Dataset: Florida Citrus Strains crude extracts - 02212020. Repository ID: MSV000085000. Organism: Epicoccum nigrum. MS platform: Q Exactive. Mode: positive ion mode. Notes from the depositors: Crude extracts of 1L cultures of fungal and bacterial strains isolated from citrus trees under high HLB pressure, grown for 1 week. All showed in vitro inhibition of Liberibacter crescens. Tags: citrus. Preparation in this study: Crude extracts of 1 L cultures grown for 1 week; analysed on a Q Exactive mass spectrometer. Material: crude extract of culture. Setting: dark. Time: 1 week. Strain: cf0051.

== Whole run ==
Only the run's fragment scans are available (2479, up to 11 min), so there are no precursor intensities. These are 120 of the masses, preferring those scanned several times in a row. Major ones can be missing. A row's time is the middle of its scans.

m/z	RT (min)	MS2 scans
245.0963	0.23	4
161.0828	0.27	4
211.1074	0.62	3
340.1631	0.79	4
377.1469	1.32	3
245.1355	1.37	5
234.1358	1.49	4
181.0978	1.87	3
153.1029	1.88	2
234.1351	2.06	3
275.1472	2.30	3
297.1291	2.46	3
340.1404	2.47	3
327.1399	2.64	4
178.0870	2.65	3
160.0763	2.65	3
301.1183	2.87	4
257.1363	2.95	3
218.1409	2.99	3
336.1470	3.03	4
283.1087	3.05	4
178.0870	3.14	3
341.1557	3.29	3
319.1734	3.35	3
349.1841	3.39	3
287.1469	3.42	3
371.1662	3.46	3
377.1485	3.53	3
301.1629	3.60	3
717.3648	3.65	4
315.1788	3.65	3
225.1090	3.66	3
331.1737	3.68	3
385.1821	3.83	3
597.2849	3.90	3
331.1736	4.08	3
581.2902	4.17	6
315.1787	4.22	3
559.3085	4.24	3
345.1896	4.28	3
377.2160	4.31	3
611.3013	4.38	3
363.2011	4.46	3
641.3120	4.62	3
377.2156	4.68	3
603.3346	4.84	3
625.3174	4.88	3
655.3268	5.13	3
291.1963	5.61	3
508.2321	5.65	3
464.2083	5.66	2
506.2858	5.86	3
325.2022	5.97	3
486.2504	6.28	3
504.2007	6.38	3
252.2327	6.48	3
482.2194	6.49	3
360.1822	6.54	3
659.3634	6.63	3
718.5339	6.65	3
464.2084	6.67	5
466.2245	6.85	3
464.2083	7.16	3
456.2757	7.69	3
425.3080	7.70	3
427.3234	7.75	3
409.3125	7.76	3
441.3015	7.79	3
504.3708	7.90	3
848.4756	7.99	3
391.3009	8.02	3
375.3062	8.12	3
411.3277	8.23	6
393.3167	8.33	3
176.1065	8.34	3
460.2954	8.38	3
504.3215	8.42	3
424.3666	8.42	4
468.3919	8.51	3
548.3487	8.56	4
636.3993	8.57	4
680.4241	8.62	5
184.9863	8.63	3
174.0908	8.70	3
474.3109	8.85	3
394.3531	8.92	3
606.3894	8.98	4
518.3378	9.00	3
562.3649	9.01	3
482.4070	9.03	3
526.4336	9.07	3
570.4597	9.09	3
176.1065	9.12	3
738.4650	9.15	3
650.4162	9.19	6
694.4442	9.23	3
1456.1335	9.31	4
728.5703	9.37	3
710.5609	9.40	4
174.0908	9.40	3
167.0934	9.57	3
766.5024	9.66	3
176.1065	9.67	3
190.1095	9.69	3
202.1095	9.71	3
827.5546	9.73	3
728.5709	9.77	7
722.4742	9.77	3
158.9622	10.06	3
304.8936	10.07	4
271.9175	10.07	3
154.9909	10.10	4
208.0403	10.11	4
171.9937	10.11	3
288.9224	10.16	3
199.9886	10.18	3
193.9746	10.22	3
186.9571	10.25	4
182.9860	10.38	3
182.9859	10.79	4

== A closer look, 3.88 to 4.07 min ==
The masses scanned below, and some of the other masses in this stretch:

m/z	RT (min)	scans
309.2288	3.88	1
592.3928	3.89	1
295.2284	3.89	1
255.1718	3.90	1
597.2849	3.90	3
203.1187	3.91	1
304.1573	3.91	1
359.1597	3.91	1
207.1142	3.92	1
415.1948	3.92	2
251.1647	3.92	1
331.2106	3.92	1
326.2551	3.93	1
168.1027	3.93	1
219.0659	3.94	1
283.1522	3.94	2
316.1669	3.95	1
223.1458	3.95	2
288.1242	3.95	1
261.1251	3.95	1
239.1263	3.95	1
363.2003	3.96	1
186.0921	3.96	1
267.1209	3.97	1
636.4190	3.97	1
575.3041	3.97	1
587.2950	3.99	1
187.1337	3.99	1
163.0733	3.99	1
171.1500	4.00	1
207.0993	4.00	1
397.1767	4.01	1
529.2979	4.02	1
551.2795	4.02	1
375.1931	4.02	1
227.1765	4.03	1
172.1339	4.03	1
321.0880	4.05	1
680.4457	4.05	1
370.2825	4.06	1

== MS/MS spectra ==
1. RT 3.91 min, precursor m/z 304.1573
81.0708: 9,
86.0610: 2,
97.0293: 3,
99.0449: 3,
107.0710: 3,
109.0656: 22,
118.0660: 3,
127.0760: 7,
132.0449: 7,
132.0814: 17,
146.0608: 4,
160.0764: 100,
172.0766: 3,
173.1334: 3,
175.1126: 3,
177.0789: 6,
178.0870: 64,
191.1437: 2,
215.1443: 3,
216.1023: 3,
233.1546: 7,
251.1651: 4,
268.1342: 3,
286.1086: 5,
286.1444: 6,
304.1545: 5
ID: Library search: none. No confident formula. Fragments with one fitting formula: 132.0814 C9H10N+, 127.0760 C7H11O2+, 109.0656 C7H9O+, 81.0708 C6H9+.

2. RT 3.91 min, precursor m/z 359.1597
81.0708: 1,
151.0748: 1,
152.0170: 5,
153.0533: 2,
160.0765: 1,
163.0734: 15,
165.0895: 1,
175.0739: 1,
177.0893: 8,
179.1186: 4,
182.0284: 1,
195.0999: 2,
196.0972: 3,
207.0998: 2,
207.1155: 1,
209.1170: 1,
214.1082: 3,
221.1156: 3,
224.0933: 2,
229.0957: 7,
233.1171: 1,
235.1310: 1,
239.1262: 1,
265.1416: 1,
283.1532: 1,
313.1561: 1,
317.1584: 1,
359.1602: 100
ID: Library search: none. No confident formula. Fragments with one fitting formula: 81.0708 C6H9+.

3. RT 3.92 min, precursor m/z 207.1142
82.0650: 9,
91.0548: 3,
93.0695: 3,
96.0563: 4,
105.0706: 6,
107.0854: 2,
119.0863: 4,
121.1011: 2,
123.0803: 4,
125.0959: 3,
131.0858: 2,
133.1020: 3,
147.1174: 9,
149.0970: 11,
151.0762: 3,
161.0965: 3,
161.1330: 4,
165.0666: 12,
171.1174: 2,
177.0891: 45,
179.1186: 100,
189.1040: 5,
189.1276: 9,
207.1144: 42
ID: Best ion formula, uncertain: C11H15N2O2+. (p = 0.60).
Annotated peaks: 207.1144 C11H15N2O2+ precursor | 189.1040 C11H13N2O+ | 179.1186 C10H15N2O+ | 165.0666 C8H9N2O2+ | 149.0970 C10H13O+ | 123.0803 C8H11O+ | 105.0706 C8H9+ | 82.0650 C5H8N+

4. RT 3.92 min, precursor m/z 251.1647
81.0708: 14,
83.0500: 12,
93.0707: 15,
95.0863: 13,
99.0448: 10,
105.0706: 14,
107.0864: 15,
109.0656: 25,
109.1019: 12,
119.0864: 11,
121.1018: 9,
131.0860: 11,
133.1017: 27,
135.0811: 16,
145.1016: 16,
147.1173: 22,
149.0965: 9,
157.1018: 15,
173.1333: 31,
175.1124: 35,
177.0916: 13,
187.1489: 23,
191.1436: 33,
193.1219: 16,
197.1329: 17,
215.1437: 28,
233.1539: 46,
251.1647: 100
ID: Ion C15H23O3+, likely [M+H]+ of C15H22O3; structure open. (p = 0.76).
Annotated peaks: 251.1647 C15H23O3+ precursor | 233.1539 C15H21O2+ | 215.1437 C15H19O+ | 197.1329 C15H17+ | 191.1436 C13H19O+ | 187.1489 C14H19+ | 177.0916 C11H13O2+ | 175.1124 C12H15O+ | 173.1333 C13H17+ | 157.1018 C12H13+ | 149.0965 C10H13O+ | 147.1173 C11H15+ | 145.1016 C11H13+ | 135.0811 C9H11O+ | 133.1017 C10H13+ | 131.0860 C10H11+ | 121.1018 C9H13+ | 119.0864 C9H11+ | 109.1019 C8H13+ | 109.0656 C7H9O+ | 107.0864 C8H11+ | 105.0706 C8H9+ | 99.0448 C5H7O2+ | 95.0863 C7H11+ | 93.0707 C7H9+ | 83.0500 C5H7O+ | 81.0708 C6H9+

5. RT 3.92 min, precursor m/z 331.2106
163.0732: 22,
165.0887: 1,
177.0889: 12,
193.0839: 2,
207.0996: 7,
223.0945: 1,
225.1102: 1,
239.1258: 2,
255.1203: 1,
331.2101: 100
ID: [M+Na]+ of C15H32O6; a weak lead is PPG (5), CC(O)COC(C)COC(C)COC(C)COC(C)CO or something close to it. (p = 0.53) Likely class: Organooxygen compounds. This ion alone may not settle the call.

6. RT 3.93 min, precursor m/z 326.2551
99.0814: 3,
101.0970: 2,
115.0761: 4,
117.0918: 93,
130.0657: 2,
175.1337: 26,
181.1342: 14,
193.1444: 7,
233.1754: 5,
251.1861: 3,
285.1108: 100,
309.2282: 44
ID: Appears at about the same time as scan 5, and together they fit one molecule, C15H32O6, as [M+Na]+ there and [M+NH4]+ here. So this ion is probably C15H36NO6+.
Annotated peaks: 309.2282 C15H33O6+ | 233.1754 C12H25O4+ | 193.1444 C9H21O4+ | 175.1337 C9H19O3+ | 117.0918 C6H13O2+ | 115.0761 C6H11O2+

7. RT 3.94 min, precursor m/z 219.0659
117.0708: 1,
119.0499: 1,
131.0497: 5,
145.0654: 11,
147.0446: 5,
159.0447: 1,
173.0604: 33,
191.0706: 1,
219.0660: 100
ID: Ion C12H11O4+, likely [M+H]+ of C12H10O4; structure open. (p = 0.74).
Annotated peaks: 219.0660 C12H11O4+ precursor | 173.0604 C11H9O2+ | 147.0446 C9H7O2+ | 145.0654 C10H9O+ | 131.0497 C9H7O+

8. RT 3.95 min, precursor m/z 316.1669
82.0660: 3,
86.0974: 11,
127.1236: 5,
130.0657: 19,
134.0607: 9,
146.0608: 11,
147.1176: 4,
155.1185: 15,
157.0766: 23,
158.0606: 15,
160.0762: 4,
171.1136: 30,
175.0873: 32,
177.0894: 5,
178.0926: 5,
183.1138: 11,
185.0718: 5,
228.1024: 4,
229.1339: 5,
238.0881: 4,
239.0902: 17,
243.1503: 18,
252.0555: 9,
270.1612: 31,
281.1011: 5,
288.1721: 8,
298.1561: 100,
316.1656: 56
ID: Level 2: C17H21N3O3 | [M+H]+ | CC(C)CC1NC(=O)C2CC3(O)c4ccccc4NC3N2C1=O No standard was run, so an isomer is possible. Class: Indoles and derivatives.
Annotated peaks: 316.1656 C17H22N3O3+ precursor | 298.1561 C17H20N3O2+ | 288.1721 C16H22N3O2+ | 270.1612 C16H20N3O+ | 243.1503 C15H19N2O+ | 185.0718 C11H9N2O+ | 183.1138 C9H15N2O2+ | 175.0873 C10H11N2O+ | 171.1136 C8H15N2O2+ | 158.0606 C10H8NO+ | 157.0766 C10H9N2+ | 155.1185 C8H15N2O+ | 146.0608 C9H8NO+ | 134.0607 C8H8NO+ | 130.0657 C9H8N+ | 127.1236 C7H15N2+ | 86.0974 C5H12N+

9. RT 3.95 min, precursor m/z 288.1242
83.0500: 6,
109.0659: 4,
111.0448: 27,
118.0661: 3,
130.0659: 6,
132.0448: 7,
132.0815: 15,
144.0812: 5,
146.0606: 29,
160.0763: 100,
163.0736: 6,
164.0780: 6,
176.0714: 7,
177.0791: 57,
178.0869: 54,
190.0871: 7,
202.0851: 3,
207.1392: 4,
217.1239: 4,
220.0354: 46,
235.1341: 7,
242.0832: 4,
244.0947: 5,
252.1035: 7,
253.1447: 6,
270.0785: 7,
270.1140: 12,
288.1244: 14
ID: Ion C16H18NO4+, likely [M+H]+ of C16H17NO4; structure open. (p = 0.95).
Annotated peaks: 288.1244 C16H18NO4+ precursor | 270.1140 C16H16NO3+ | 252.1035 C16H14NO2+ | 217.1239 C14H17O2+ | 190.0871 C11H12NO2+ | 178.0869 C10H12NO2+ | 177.0791 C10H11NO2+• | 176.0714 C10H10NO2+ | 160.0763 C10H10NO+ | 146.0606 C9H8NO+ | 144.0812 C10H10N+ | 132.0815 C9H10N+ | 132.0448 C8H6NO+ | 130.0659 C9H8N+ | 111.0448 C6H7O2+ | 83.0500 C5H7O+

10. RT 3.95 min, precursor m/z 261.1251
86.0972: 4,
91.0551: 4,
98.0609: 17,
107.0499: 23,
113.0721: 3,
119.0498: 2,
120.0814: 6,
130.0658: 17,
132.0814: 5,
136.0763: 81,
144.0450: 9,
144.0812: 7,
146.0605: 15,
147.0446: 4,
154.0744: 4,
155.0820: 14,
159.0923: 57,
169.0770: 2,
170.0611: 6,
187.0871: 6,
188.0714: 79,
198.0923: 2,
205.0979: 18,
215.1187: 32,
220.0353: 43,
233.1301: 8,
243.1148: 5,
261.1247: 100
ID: Ion C14H17N2O3+, likely [M+H]+ of C14H16N2O3; structure open. (p = 0.83).
Structure candidates for C14H16N2O3 [M+H]+, most likely first: cyclo(tyrosyl-prolyl), O=C1NC(Cc2ccc(O)cc2)C(=O)N2CCCC12: 22% | 3-(1H-indol-3-yl)-2-(propanoylamino)propanoic acid, CCC(=O)NC(Cc1c[nH]c2ccccc12)C(=O)O (in silico): 7% | something else: 71%
Annotated peaks: 261.1247 C14H17N2O3+ precursor | 243.1148 C14H15N2O2+ | 233.1301 C13H17N2O2+ | 215.1187 C13H15N2O+ | 205.0979 C11H13N2O2+ | 188.0714 C11H10NO2+ | 187.0871 C11H11N2O+ | 170.0611 C11H8NO+ | 159.0923 C10H11N2+ | 155.0820 C7H11N2O2+ | 147.0446 C9H7O2+ | 146.0605 C9H8NO+ | 144.0812 C10H10N+ | 144.0450 C9H6NO+ | 136.0763 C8H10NO+ | 132.0814 C9H10N+ | 130.0658 C9H8N+ | 120.0814 C8H10N+ | 107.0499 C7H7O+ | 98.0609 C5H8NO+ | 91.0551 C7H7+ | 86.0972 C5H12N+

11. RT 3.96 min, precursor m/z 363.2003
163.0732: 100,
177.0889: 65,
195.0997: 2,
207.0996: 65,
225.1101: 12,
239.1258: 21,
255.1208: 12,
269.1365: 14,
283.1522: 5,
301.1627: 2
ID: Ion C13H27N6O6+, likely [M+H]+ of C13H26N6O6; structure open. (p = 0.94).
Structure candidates for C13H26N6O6 [M+H]+, most likely first: COCN(CO)c1nc(N(CO)COC)nc(N(COC)COC)n1: 46% | COCN(COC)c1nc(N(CO)CO)nc(N(COC)COC)n1: 23% | something else: 31%
Annotated peaks: 283.1522 C11H19N6O3+ | 269.1365 C10H17N6O3+ | 239.1258 C8H19N2O6+ | 225.1101 C7H17N2O6+ | 207.0996 C7H15N2O5+

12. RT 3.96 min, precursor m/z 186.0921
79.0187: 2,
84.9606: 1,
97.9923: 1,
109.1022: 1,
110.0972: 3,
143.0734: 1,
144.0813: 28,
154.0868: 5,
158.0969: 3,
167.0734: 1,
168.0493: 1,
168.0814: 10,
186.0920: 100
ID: Ion C12H12NO+, likely [M+H]+ of C12H11NO; structure open. (p = 0.88).
Annotated peaks: 186.0920 C12H12NO+ precursor | 168.0814 C12H10N+ | 158.0969 C11H12N+ | 144.0813 C10H10N+ | 79.0187 C5H3O+

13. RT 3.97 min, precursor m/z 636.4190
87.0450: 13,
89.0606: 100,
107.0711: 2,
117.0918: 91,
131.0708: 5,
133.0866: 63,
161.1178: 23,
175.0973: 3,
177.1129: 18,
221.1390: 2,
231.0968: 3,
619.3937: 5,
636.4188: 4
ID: [M+NH4]+ of C28H58O14; best candidate, uncertain: CCOCCOCCOCCOCCOCCOCCOCCOCCOCCOCCOCCOCCOCCO. (p = 0.66). Likely class: Organooxygen compounds.
Structure candidates for C28H58O14 [M+NH4]+, most likely first: CCOCCOCCOCCOCCOCCOCCOCCOCCOCCOCCOCCOCCOCCO: 66% | something else: 34%
Annotated peaks: 636.4188 C28H62NO14+ precursor | 619.3937 C28H59O14+ | 177.1129 C8H17O4+ | 161.1178 C8H17O3+ | 133.0866 C6H13O3+ | 131.0708 C6H11O3+ | 117.0918 C6H13O2+ | 89.0606 C4H9O2+ | 87.0450 C4H7O2+

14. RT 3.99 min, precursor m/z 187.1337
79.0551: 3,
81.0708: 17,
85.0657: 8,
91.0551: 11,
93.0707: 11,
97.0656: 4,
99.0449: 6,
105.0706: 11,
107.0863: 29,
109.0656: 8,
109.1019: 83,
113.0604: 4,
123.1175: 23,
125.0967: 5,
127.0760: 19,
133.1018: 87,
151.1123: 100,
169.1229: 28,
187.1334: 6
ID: Ion C10H19O3+, likely [M+H]+ of C10H18O3; structure open. (p = 0.79).
Annotated peaks: 187.1334 C10H19O3+ precursor | 169.1229 C10H17O2+ | 151.1123 C10H15O+ | 133.1018 C10H13+ | 127.0760 C7H11O2+ | 125.0967 C8H13O+ | 123.1175 C9H15+ | 109.1019 C8H13+ | 109.0656 C7H9O+ | 107.0863 C8H11+ | 105.0706 C8H9+ | 99.0449 C5H7O2+ | 93.0707 C7H9+ | 91.0551 C7H7+ | 85.0657 C5H9O+ | 81.0708 C6H9+

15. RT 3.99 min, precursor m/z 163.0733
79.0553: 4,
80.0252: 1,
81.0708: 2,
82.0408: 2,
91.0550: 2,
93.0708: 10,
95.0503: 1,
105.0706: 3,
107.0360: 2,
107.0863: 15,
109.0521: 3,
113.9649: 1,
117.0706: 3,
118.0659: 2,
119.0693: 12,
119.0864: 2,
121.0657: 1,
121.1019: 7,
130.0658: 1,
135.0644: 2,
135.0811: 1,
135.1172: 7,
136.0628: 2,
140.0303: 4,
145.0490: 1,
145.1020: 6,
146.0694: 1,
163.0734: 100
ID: Best ion formula, uncertain: C8H12NaO2+. May be an in-source fragment.

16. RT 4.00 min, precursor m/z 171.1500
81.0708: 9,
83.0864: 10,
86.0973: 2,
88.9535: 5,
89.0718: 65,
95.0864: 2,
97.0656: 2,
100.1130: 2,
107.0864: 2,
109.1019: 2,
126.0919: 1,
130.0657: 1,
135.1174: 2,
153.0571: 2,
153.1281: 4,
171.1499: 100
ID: Ion C9H19N2O+, likely [M+H]+ of C9H18N2O; structure open. (p = 0.91).
Structure candidates for C9H18N2O [M+H]+, most likely first: 3-Cyclohexyl-1,1-dimethylurea, CN(C)C(=O)NC1CCCCC1: 10% | something else: 90%
Annotated peaks: 171.1499 C9H19N2O+ precursor | 89.0718 C3H9N2O+ | 83.0864 C6H11+ | 81.0708 C6H9+

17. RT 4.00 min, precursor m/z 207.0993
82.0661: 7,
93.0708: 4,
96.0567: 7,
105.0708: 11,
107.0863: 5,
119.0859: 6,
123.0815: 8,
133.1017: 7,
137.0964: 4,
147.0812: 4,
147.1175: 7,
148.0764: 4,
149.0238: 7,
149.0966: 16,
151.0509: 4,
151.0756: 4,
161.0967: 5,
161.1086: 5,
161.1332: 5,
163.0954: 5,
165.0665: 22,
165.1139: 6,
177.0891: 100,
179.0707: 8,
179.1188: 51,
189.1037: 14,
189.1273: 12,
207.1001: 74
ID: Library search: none. No confident formula. Losses from the precursor: CH2O to 177.0891. Fragments with one fitting formula: 123.0815 C8H11O+.

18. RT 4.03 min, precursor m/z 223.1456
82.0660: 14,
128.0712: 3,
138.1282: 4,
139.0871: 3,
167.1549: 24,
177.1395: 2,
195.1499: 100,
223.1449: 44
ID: Ion formula C12H19N2O2+; adduct and structure open. (p = 1.00). Likely class: Carboxylic acids and derivatives.
Annotated peaks: 223.1449 C12H19N2O2+ precursor | 195.1499 C11H19N2O+ | 167.1549 C10H19N2+ | 138.1282 C9H16N+ | 82.0660 C5H8N+

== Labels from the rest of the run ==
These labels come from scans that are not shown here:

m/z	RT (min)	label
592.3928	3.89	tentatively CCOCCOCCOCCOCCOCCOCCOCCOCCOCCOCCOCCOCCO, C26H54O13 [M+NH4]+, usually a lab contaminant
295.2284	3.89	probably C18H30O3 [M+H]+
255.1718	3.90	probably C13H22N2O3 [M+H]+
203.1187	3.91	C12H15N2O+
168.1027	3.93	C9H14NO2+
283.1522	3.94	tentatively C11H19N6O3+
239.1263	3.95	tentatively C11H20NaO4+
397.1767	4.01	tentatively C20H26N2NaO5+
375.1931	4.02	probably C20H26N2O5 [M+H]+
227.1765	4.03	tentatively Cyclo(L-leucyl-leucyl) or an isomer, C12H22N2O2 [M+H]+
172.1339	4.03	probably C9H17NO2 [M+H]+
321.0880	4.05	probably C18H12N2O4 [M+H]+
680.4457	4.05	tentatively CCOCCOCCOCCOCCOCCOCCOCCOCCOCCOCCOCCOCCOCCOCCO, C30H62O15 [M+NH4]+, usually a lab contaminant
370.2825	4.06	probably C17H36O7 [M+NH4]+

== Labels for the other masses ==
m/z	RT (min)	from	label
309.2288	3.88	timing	probably [M+H]+ of the molecule that gives 331.2106 (tentatively PPG (5) or an isomer), usually a lab contaminant
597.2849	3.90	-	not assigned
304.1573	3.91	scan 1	not assigned
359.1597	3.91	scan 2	not assigned
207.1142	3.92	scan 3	tentatively C11H15N2O2+
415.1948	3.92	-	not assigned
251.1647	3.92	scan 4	probably C15H22O3 [M+H]+
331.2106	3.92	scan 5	tentatively PPG (5) or an isomer, C15H32O6 [M+Na]+, usually a lab contaminant
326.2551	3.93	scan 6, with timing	probably [M+NH4]+ of the molecule that gives 331.2106 (tentatively PPG (5) or an isomer), usually a lab contaminant
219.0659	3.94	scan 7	probably C12H10O4 [M+H]+
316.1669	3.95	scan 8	putatively CC(C)CC1NC(=O)C2CC3(O)c4ccccc4NC3N2C1=O or an isomer, C17H21N3O3 [M+H]+
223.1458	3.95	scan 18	C12H19N2O2+
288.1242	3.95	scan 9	probably C16H17NO4 [M+H]+
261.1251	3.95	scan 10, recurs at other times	probably C14H16N2O3 [M+H]+ (perhaps background, or a peak's tail)
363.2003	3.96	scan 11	probably C13H26N6O6 [M+H]+
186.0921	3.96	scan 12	probably C12H11NO [M+H]+
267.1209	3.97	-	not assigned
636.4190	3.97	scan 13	tentatively CCOCCOCCOCCOCCOCCOCCOCCOCCOCCOCCOCCOCCOCCO, C28H58O14 [M+NH4]+, usually a lab contaminant
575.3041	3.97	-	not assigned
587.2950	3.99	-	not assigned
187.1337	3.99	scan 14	probably C10H18O3 [M+H]+
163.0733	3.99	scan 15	tentatively C8H12NaO2+
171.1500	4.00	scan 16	probably C9H18N2O [M+H]+
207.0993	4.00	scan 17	not assigned
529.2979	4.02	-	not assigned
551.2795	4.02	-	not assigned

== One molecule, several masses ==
- At 3.92 min, 3 masses probably come from one molecule, tentatively PPG (5) or an isomer (C15H32O6), usually a lab contaminant: 331.2106 [M+Na]+, 309.2288 [M+H]+ and 326.2551 [M+NH4]+.